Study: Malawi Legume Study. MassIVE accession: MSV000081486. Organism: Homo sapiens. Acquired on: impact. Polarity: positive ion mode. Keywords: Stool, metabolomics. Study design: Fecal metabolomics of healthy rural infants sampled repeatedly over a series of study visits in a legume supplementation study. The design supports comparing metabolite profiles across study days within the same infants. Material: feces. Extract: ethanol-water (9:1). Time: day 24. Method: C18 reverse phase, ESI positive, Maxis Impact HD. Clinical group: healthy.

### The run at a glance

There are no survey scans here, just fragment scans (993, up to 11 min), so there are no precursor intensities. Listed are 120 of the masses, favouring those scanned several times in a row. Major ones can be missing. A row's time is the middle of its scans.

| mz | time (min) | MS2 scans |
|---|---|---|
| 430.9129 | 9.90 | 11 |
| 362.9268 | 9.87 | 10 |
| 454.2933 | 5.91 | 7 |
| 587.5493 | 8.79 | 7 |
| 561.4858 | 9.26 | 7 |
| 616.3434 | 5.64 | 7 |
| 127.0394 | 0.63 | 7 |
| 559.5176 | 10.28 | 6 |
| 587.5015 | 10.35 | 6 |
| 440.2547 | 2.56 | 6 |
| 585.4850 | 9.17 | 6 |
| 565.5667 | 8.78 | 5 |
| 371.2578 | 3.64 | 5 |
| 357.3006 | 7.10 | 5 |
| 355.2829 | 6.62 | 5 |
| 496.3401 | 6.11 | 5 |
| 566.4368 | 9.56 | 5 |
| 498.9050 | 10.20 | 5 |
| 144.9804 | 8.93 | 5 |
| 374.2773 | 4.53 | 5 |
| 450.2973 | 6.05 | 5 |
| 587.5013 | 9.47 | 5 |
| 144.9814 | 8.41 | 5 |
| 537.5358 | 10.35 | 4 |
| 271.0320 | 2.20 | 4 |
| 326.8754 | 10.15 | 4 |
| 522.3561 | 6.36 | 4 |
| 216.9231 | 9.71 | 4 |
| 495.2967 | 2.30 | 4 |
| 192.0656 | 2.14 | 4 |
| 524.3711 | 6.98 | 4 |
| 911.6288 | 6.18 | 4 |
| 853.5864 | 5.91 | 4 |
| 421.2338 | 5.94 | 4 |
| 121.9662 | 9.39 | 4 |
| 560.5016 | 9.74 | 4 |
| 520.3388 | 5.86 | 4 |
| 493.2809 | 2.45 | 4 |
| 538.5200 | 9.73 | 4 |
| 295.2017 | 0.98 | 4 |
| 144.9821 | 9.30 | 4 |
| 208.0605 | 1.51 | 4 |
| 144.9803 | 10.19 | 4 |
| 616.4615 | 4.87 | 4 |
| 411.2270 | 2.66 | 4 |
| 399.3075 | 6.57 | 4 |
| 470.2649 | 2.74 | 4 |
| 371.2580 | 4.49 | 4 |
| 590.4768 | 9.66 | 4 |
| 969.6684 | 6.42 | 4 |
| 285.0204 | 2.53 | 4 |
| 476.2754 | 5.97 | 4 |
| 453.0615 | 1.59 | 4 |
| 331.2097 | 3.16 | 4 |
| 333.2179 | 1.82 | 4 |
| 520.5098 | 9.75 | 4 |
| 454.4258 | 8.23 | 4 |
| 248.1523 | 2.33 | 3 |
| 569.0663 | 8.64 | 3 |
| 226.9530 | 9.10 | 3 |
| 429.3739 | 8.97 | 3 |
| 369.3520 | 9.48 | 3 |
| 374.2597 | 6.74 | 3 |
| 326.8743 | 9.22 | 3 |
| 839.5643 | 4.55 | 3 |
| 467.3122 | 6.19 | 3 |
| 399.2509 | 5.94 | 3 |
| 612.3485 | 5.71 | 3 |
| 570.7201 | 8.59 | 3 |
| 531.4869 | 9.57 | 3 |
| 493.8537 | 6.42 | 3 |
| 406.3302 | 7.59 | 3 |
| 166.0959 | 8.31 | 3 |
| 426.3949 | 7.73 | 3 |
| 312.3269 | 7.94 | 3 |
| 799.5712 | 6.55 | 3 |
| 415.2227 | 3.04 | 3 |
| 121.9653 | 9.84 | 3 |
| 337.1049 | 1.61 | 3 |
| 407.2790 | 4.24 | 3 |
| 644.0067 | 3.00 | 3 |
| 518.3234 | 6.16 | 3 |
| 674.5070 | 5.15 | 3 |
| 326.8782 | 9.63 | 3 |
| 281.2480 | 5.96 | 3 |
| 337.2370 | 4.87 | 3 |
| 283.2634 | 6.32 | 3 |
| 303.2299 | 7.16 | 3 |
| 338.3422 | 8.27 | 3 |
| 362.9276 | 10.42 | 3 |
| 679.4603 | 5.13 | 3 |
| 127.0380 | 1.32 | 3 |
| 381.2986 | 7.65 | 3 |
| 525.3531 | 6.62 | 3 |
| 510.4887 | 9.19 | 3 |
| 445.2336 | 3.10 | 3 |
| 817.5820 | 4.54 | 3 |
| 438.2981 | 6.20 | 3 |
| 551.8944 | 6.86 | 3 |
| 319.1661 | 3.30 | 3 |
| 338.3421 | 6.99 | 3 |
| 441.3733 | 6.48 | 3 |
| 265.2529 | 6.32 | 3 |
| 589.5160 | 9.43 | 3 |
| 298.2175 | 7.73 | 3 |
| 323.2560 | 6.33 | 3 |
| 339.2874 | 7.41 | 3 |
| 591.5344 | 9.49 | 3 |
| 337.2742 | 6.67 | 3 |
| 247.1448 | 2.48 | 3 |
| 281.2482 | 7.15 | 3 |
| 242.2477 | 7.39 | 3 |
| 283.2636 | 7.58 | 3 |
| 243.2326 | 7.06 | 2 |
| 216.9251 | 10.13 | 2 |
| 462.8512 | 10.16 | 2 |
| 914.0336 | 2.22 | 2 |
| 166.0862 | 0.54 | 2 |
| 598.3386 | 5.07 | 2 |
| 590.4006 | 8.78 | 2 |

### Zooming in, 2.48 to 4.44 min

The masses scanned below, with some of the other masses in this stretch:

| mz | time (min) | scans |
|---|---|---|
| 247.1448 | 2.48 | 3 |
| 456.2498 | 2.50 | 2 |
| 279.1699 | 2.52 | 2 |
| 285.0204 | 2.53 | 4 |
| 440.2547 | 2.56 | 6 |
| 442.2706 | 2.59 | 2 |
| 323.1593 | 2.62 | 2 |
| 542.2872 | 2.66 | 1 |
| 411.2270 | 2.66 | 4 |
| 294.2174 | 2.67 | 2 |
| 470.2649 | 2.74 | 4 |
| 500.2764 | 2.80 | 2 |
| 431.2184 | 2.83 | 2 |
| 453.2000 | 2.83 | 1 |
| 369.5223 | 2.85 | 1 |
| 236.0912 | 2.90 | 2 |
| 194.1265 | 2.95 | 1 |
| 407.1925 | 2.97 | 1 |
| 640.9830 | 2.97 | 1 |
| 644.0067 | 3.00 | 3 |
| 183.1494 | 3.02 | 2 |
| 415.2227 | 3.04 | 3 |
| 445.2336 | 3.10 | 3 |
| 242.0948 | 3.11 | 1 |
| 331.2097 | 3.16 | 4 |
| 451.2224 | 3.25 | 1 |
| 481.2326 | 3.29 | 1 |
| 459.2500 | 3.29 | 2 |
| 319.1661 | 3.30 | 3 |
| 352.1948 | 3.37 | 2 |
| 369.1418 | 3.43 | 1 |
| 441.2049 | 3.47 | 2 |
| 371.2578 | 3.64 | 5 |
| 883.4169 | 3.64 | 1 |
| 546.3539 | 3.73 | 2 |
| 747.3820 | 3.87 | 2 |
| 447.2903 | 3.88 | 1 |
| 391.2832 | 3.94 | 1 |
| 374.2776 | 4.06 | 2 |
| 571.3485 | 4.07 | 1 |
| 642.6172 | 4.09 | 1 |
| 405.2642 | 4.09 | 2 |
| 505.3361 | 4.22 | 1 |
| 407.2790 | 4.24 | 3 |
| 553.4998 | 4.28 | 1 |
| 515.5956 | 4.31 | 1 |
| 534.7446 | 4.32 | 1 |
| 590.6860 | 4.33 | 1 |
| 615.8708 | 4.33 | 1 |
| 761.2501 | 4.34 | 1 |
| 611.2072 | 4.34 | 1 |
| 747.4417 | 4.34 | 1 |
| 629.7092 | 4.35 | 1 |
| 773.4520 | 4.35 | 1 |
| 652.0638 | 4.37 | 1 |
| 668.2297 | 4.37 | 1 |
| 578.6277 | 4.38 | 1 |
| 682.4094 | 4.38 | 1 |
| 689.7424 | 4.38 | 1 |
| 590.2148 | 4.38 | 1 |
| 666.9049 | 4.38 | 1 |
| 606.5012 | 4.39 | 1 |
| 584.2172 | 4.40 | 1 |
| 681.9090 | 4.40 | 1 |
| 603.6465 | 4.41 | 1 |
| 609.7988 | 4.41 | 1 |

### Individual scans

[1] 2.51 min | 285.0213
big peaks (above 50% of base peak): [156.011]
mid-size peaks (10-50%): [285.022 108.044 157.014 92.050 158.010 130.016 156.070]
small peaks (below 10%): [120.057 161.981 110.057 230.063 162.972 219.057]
[M+H]+ of C10H9ClN4O2S, probably Sulfachloropyridazine, Nc1ccc(S(=O)(=O)Nc2ccc(Cl)nn2)cc1. Confidence 0.86. Class: Benzene and substituted derivatives.
Possible structures for C10H9ClN4O2S [M+H]+ (probability):
Sulfachloropyridazine, Nc1ccc(S(=O)(=O)Nc2ccc(Cl)nn2)cc1: 0.86
Sulfaclozine, Nc1ccc(S(=O)(=O)Nc2cncc(Cl)n2)cc1: 0.04
other: 0.10
Peak formulas, by exact mass:
285.022 = precursor
162.972 = C4H4ClN2OS+
156.011 = C6H6NO2S+ (*S(=O)(=O)c1ccc(N)cc1)
130.016 = C4H5ClN3+ (*Nc1ccc(Cl)nn1)
108.044 = C6H6NO+
92.050 = C6H6N+ (*c1ccc(N)cc1)

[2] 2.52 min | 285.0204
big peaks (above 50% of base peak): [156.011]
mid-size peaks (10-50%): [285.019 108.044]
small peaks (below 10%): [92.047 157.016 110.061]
[M+H]+ of C10H9ClN4O2S, probably Sulfachloropyridazine, Nc1ccc(S(=O)(=O)Nc2ccc(Cl)nn2)cc1. Confidence 0.88. Class: Benzene and substituted derivatives.
Possible structures for C10H9ClN4O2S [M+H]+ (probability):
Sulfachloropyridazine, Nc1ccc(S(=O)(=O)Nc2ccc(Cl)nn2)cc1: 0.88
Sulfaclozine, Nc1ccc(S(=O)(=O)Nc2cncc(Cl)n2)cc1: 0.04
other: 0.08
Peak formulas, by exact mass:
285.019 = precursor
156.011 = C6H6NO2S+ (*S(=O)(=O)c1ccc(N)cc1)
110.061 = C6H8NO+
108.044 = C6H6NO+

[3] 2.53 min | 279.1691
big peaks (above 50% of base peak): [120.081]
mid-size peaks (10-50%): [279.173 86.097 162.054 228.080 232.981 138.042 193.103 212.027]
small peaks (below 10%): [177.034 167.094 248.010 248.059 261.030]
Likely formula C15H22N2O3 ([M+H]+, ion C15H23N2O3+). Confidence 0.88. Class: Carboxylic acids and derivatives. This scan alone may not settle the call.
Peak formulas, by exact mass:
279.173 = precursor
120.081 = C8H10N+
86.097 = C5H12N+

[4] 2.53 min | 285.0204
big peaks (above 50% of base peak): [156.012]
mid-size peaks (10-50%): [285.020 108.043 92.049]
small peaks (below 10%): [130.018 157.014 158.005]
[M+H]+ of C10H9ClN4O2S, probably Sulfachloropyridazine, Nc1ccc(S(=O)(=O)Nc2ccc(Cl)nn2)cc1. Confidence 0.87. Class: Benzene and substituted derivatives.
Possible structures for C10H9ClN4O2S [M+H]+ (probability):
Sulfachloropyridazine, Nc1ccc(S(=O)(=O)Nc2ccc(Cl)nn2)cc1: 0.87
Sulfaclozine, Nc1ccc(S(=O)(=O)Nc2cncc(Cl)n2)cc1: 0.04
other: 0.09
Peak formulas, by exact mass:
285.020 = precursor
156.012 = C6H6NO2S+ (*S(=O)(=O)c1ccc(N)cc1)
92.049 = C6H6N+ (*c1ccc(N)cc1)

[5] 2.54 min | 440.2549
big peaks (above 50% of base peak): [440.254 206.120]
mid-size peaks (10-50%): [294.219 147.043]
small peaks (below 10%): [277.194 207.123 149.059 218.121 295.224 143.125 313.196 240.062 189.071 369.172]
Likely formula C25H33N3O4 ([M+H]+, ion C25H34N3O4+). Confidence 0.91. Class: Cinnamic acids and derivatives.
Possible structures for C25H33N3O4 [M+H]+ (probability):
NCCCCN(CCCNC(=O)CCc1ccc(O)cc1)C(=O)C=Cc1ccc(O)cc1 (in silico): 0.13
O=C(C=Cc1ccc(O)cc1)NCCCCNCCCNC(=O)CCc1ccc(O)cc1 (in silico): 0.09
other: 0.78
Peak formulas, by exact mass:
440.254 = precursor
313.196 = C24H25+
294.219 = C16H28N3O2+
277.194 = C21H25+
189.071 = C15H9+
149.059 = C9H9O2+

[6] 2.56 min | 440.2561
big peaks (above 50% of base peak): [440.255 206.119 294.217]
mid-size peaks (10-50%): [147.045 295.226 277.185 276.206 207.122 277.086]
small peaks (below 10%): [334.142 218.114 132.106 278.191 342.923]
Likely formula C25H33N3O4 ([M+H]+, ion C25H34N3O4+). Confidence 0.82.
Possible structures for C25H33N3O4 [M+H]+ (probability):
O=C(C=Cc1ccc(O)cc1)NCCCCNCCCNC(=O)CCc1ccc(O)cc1 (in silico): 0.13
other: 0.87
Peak formulas, by exact mass:
440.255 = precursor
294.217 = C16H28N3O2+
276.206 = C16H26N3O+
218.114 = C8H16N3O4+
206.119 = C12H16NO2+
147.045 = C9H7O2+

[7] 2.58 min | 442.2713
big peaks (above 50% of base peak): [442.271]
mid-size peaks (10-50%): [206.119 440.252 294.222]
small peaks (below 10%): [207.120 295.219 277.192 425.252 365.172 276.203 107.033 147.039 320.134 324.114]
Best ion formula, uncertain: C25H36N3O4+. This scan alone may not settle the call.

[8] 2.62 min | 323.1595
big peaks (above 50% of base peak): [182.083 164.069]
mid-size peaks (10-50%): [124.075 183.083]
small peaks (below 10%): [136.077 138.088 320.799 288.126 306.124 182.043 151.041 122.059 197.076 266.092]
Best ion formula, uncertain: C16H23N2O5+. Confidence 0.51.
Peak formulas, by exact mass:
182.083 = C9H12NO3+
164.069 = C9H10NO2+
124.075 = C7H10NO+
122.059 = C7H8NO+

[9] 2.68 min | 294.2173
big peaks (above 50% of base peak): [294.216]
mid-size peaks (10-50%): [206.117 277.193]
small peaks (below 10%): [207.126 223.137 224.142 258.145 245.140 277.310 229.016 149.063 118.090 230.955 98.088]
Best ion formula, uncertain: C16H28N3O2+.

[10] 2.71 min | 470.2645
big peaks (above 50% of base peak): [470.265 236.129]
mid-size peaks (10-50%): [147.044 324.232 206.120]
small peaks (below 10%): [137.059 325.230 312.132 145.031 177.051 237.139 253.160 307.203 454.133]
Likely formula C26H35N3O5 ([M+H]+, ion C26H36N3O5+). This scan alone may not settle the call. Confidence 0.72.
Peak formulas, by exact mass:
470.265 = precursor
325.230 = C21H29N2O+
324.232 = C22H30NO+
312.132 = C17H18N3O3+
307.203 = C17H27N2O3+
253.160 = C18H21O+
237.139 = C16H17N2+
236.129 = C13H18NO3+
177.051 = C5H9N2O5+
147.044 = C9H7O2+

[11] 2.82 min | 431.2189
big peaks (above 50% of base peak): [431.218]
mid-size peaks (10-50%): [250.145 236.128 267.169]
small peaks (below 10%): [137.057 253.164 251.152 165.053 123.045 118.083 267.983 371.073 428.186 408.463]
Best ion formula, uncertain: C23H31N2O6+. This scan alone may not settle the call. Confidence 0.89.
Peak formulas, by exact mass:
431.218 = precursor
267.169 = C14H23N2O3+
253.164 = C11H25O6+
250.145 = C14H20NO3+
236.128 = C13H18NO3+
137.057 = C3H9N2O4+
123.045 = C7H7O2+

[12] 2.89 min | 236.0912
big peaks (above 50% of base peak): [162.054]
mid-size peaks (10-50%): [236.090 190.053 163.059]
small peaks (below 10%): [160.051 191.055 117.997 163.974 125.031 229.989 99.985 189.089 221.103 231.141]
Likely formula C12H13NO4 ([M+H]+, ion C12H14NO4+). This scan alone may not settle the call. Confidence 0.90.
Peak formulas, by exact mass:
236.090 = precursor
162.054 = C9H8NO2+ (loss of C3H6O2)

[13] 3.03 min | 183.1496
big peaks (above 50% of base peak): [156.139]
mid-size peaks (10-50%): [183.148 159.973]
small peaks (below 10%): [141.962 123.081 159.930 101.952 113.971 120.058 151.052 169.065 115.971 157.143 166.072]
Likely formula C10H18N2O ([M+H]+, ion C10H19N2O+). This scan alone may not settle the call. Confidence 0.86.
Peak formulas, by exact mass:
183.148 = precursor
156.139 = C9H18NO+ (loss of HCN)
123.081 = C8H11O+ (loss of C2H8N2)

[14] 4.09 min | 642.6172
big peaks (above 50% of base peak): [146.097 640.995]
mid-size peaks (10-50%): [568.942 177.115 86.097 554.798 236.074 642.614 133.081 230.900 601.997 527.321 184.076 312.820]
Fragments with one fitting formula: 146.097 C10H12N+, 86.097 C5H12N+.

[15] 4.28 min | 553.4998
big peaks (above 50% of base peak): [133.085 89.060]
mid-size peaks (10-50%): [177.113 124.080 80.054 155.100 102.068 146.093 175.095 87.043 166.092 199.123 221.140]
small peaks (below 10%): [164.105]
Fragments with one fitting formula: 89.060 C4H9O2+, 87.043 C4H7O2+.

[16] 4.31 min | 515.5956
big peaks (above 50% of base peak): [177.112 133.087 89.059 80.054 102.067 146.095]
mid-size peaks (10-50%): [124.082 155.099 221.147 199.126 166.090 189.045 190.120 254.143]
Fragments with one fitting formula: 89.059 C4H9O2+.

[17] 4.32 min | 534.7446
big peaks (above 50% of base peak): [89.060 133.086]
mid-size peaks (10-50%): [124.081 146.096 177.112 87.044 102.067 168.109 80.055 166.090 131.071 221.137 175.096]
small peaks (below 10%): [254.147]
Fragments with one fitting formula: 89.060 C4H9O2+, 87.044 C4H7O2+.

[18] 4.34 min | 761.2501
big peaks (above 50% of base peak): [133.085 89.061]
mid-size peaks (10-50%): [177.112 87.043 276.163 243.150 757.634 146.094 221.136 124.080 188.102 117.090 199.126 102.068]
Fragments with one fitting formula: 89.061 C4H9O2+.

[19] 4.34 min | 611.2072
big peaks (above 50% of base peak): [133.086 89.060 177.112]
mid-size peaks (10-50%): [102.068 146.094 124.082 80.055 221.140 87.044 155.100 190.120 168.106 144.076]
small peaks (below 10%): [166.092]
Fragments with one fitting formula: 89.060 C4H9O2+, 87.044 C4H7O2+.

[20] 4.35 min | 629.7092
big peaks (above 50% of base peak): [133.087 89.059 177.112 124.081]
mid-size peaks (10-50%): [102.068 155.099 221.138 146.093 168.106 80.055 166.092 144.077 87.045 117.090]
Fragments with one fitting formula: 133.087 C6H13O3+, 89.059 C4H9O2+, 87.045 C4H7O2+.

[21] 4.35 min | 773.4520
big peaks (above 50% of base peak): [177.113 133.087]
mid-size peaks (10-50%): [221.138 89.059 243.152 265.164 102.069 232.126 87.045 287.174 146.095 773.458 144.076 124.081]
Fragments with one fitting formula: 144.076 C5H10N3O2+, 89.059 C4H9O2+, 87.045 C4H7O2+.

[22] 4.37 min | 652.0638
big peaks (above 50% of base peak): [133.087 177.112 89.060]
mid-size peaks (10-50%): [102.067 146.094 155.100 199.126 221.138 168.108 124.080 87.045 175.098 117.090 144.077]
Fragments with one fitting formula: 89.060 C4H9O2+, 87.045 C4H7O2+.

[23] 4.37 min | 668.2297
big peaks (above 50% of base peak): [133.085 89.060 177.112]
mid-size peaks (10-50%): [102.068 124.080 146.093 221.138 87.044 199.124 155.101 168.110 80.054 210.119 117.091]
Fragments with one fitting formula: 89.060 C4H9O2+, 87.044 C4H7O2+.

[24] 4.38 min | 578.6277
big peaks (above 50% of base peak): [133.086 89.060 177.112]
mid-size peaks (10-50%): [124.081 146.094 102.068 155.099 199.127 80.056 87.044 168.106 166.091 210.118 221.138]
Fragments with one fitting formula: 89.060 C4H9O2+, 87.044 C4H7O2+.

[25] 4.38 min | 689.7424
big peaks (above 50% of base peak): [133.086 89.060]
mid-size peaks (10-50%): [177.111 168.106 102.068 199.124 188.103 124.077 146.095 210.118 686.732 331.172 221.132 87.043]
Fragments with one fitting formula: 89.060 C4H9O2+, 87.043 C4H7O2+.

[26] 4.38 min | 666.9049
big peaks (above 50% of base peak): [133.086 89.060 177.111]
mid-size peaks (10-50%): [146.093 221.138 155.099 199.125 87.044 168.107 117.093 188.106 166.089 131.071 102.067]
Fragments with one fitting formula: 131.071 C6H11O3+, 89.060 C4H9O2+, 87.044 C4H7O2+.

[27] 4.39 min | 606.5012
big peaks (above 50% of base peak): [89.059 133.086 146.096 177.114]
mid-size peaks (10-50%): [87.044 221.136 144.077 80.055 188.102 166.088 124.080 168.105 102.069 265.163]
Fragments with one fitting formula: 146.096 C10H12N+, 89.059 C4H9O2+, 87.044 C4H7O2+.

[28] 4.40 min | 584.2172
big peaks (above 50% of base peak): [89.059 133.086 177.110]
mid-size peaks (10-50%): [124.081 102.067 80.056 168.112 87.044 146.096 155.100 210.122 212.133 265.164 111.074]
Fragments with one fitting formula: 146.096 C10H12N+, 89.059 C4H9O2+, 87.044 C4H7O2+.

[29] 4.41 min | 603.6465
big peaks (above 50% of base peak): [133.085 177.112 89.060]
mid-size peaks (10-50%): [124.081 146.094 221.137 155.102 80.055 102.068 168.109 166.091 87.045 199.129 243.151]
Fragments with one fitting formula: 89.060 C4H9O2+, 87.045 C4H7O2+.

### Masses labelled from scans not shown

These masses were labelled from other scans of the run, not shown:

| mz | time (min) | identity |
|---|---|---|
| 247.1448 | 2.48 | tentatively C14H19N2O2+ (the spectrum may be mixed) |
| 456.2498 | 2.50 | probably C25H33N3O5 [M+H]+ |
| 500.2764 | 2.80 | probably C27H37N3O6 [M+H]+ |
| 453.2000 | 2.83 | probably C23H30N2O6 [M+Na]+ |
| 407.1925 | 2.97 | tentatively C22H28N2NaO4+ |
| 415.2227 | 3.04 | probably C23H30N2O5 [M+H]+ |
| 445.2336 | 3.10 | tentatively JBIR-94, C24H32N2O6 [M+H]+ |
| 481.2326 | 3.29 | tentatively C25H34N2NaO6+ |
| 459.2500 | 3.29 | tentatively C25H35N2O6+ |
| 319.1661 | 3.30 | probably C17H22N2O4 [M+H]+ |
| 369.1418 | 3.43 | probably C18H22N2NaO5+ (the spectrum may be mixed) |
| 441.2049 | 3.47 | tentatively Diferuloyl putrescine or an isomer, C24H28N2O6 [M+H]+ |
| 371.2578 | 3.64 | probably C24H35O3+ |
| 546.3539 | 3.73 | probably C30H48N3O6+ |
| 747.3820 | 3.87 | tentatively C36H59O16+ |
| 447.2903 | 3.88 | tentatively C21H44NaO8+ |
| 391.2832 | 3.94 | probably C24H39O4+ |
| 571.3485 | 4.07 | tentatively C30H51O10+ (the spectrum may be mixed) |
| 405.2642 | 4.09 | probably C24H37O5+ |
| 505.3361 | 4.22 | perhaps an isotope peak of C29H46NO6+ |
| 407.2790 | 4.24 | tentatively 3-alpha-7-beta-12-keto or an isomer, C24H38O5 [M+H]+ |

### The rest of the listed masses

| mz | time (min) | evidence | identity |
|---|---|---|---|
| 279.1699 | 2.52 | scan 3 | probably C15H22N2O3 [M+H]+ |
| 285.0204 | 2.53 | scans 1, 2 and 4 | likely Sulfachloropyridazine, C10H9ClN4O2S [M+H]+, often an added standard |
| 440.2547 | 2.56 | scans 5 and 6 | probably C25H33N3O4 [M+H]+ |
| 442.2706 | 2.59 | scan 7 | tentatively C25H36N3O4+ |
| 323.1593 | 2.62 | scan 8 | tentatively C16H23N2O5+ |
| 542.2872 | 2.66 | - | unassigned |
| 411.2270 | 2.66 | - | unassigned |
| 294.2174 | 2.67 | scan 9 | tentatively C16H28N3O2+ |
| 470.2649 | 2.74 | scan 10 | probably C26H35N3O5 [M+H]+ |
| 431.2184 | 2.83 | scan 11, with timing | probably [M+H]+ of the molecule that gives 453.2000 (C23H30N2O6) |
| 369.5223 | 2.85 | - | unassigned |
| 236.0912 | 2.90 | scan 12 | probably C12H13NO4 [M+H]+ |
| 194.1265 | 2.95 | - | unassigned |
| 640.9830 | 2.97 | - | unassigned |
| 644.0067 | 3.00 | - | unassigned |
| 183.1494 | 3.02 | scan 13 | probably C10H18N2O [M+H]+ |
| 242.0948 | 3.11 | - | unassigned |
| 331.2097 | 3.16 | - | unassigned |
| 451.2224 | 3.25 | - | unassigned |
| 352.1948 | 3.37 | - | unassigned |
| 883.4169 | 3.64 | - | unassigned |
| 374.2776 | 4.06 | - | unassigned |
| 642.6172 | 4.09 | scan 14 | unassigned |
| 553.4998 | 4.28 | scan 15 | unassigned |
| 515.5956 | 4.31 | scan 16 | unassigned |
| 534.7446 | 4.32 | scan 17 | unassigned |
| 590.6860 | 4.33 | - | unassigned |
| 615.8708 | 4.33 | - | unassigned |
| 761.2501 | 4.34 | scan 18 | unassigned |
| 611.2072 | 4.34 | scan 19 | unassigned |
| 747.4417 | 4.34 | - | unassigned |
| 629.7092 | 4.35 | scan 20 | unassigned |
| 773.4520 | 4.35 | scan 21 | unassigned |
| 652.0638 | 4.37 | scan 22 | unassigned |
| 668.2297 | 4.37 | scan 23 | unassigned |
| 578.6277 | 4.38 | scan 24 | unassigned |
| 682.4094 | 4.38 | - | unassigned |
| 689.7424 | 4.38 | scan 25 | unassigned |
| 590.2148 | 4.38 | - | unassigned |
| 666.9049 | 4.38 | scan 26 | unassigned |
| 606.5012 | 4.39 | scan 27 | unassigned |
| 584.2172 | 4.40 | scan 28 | unassigned |
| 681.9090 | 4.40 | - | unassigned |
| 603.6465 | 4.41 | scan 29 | unassigned |
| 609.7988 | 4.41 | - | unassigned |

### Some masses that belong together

- At 2.83 min, 2 masses probably come from one molecule, C23H30N2O6: 453.2000 [M+Na]+ and 431.2184 [M+H]+.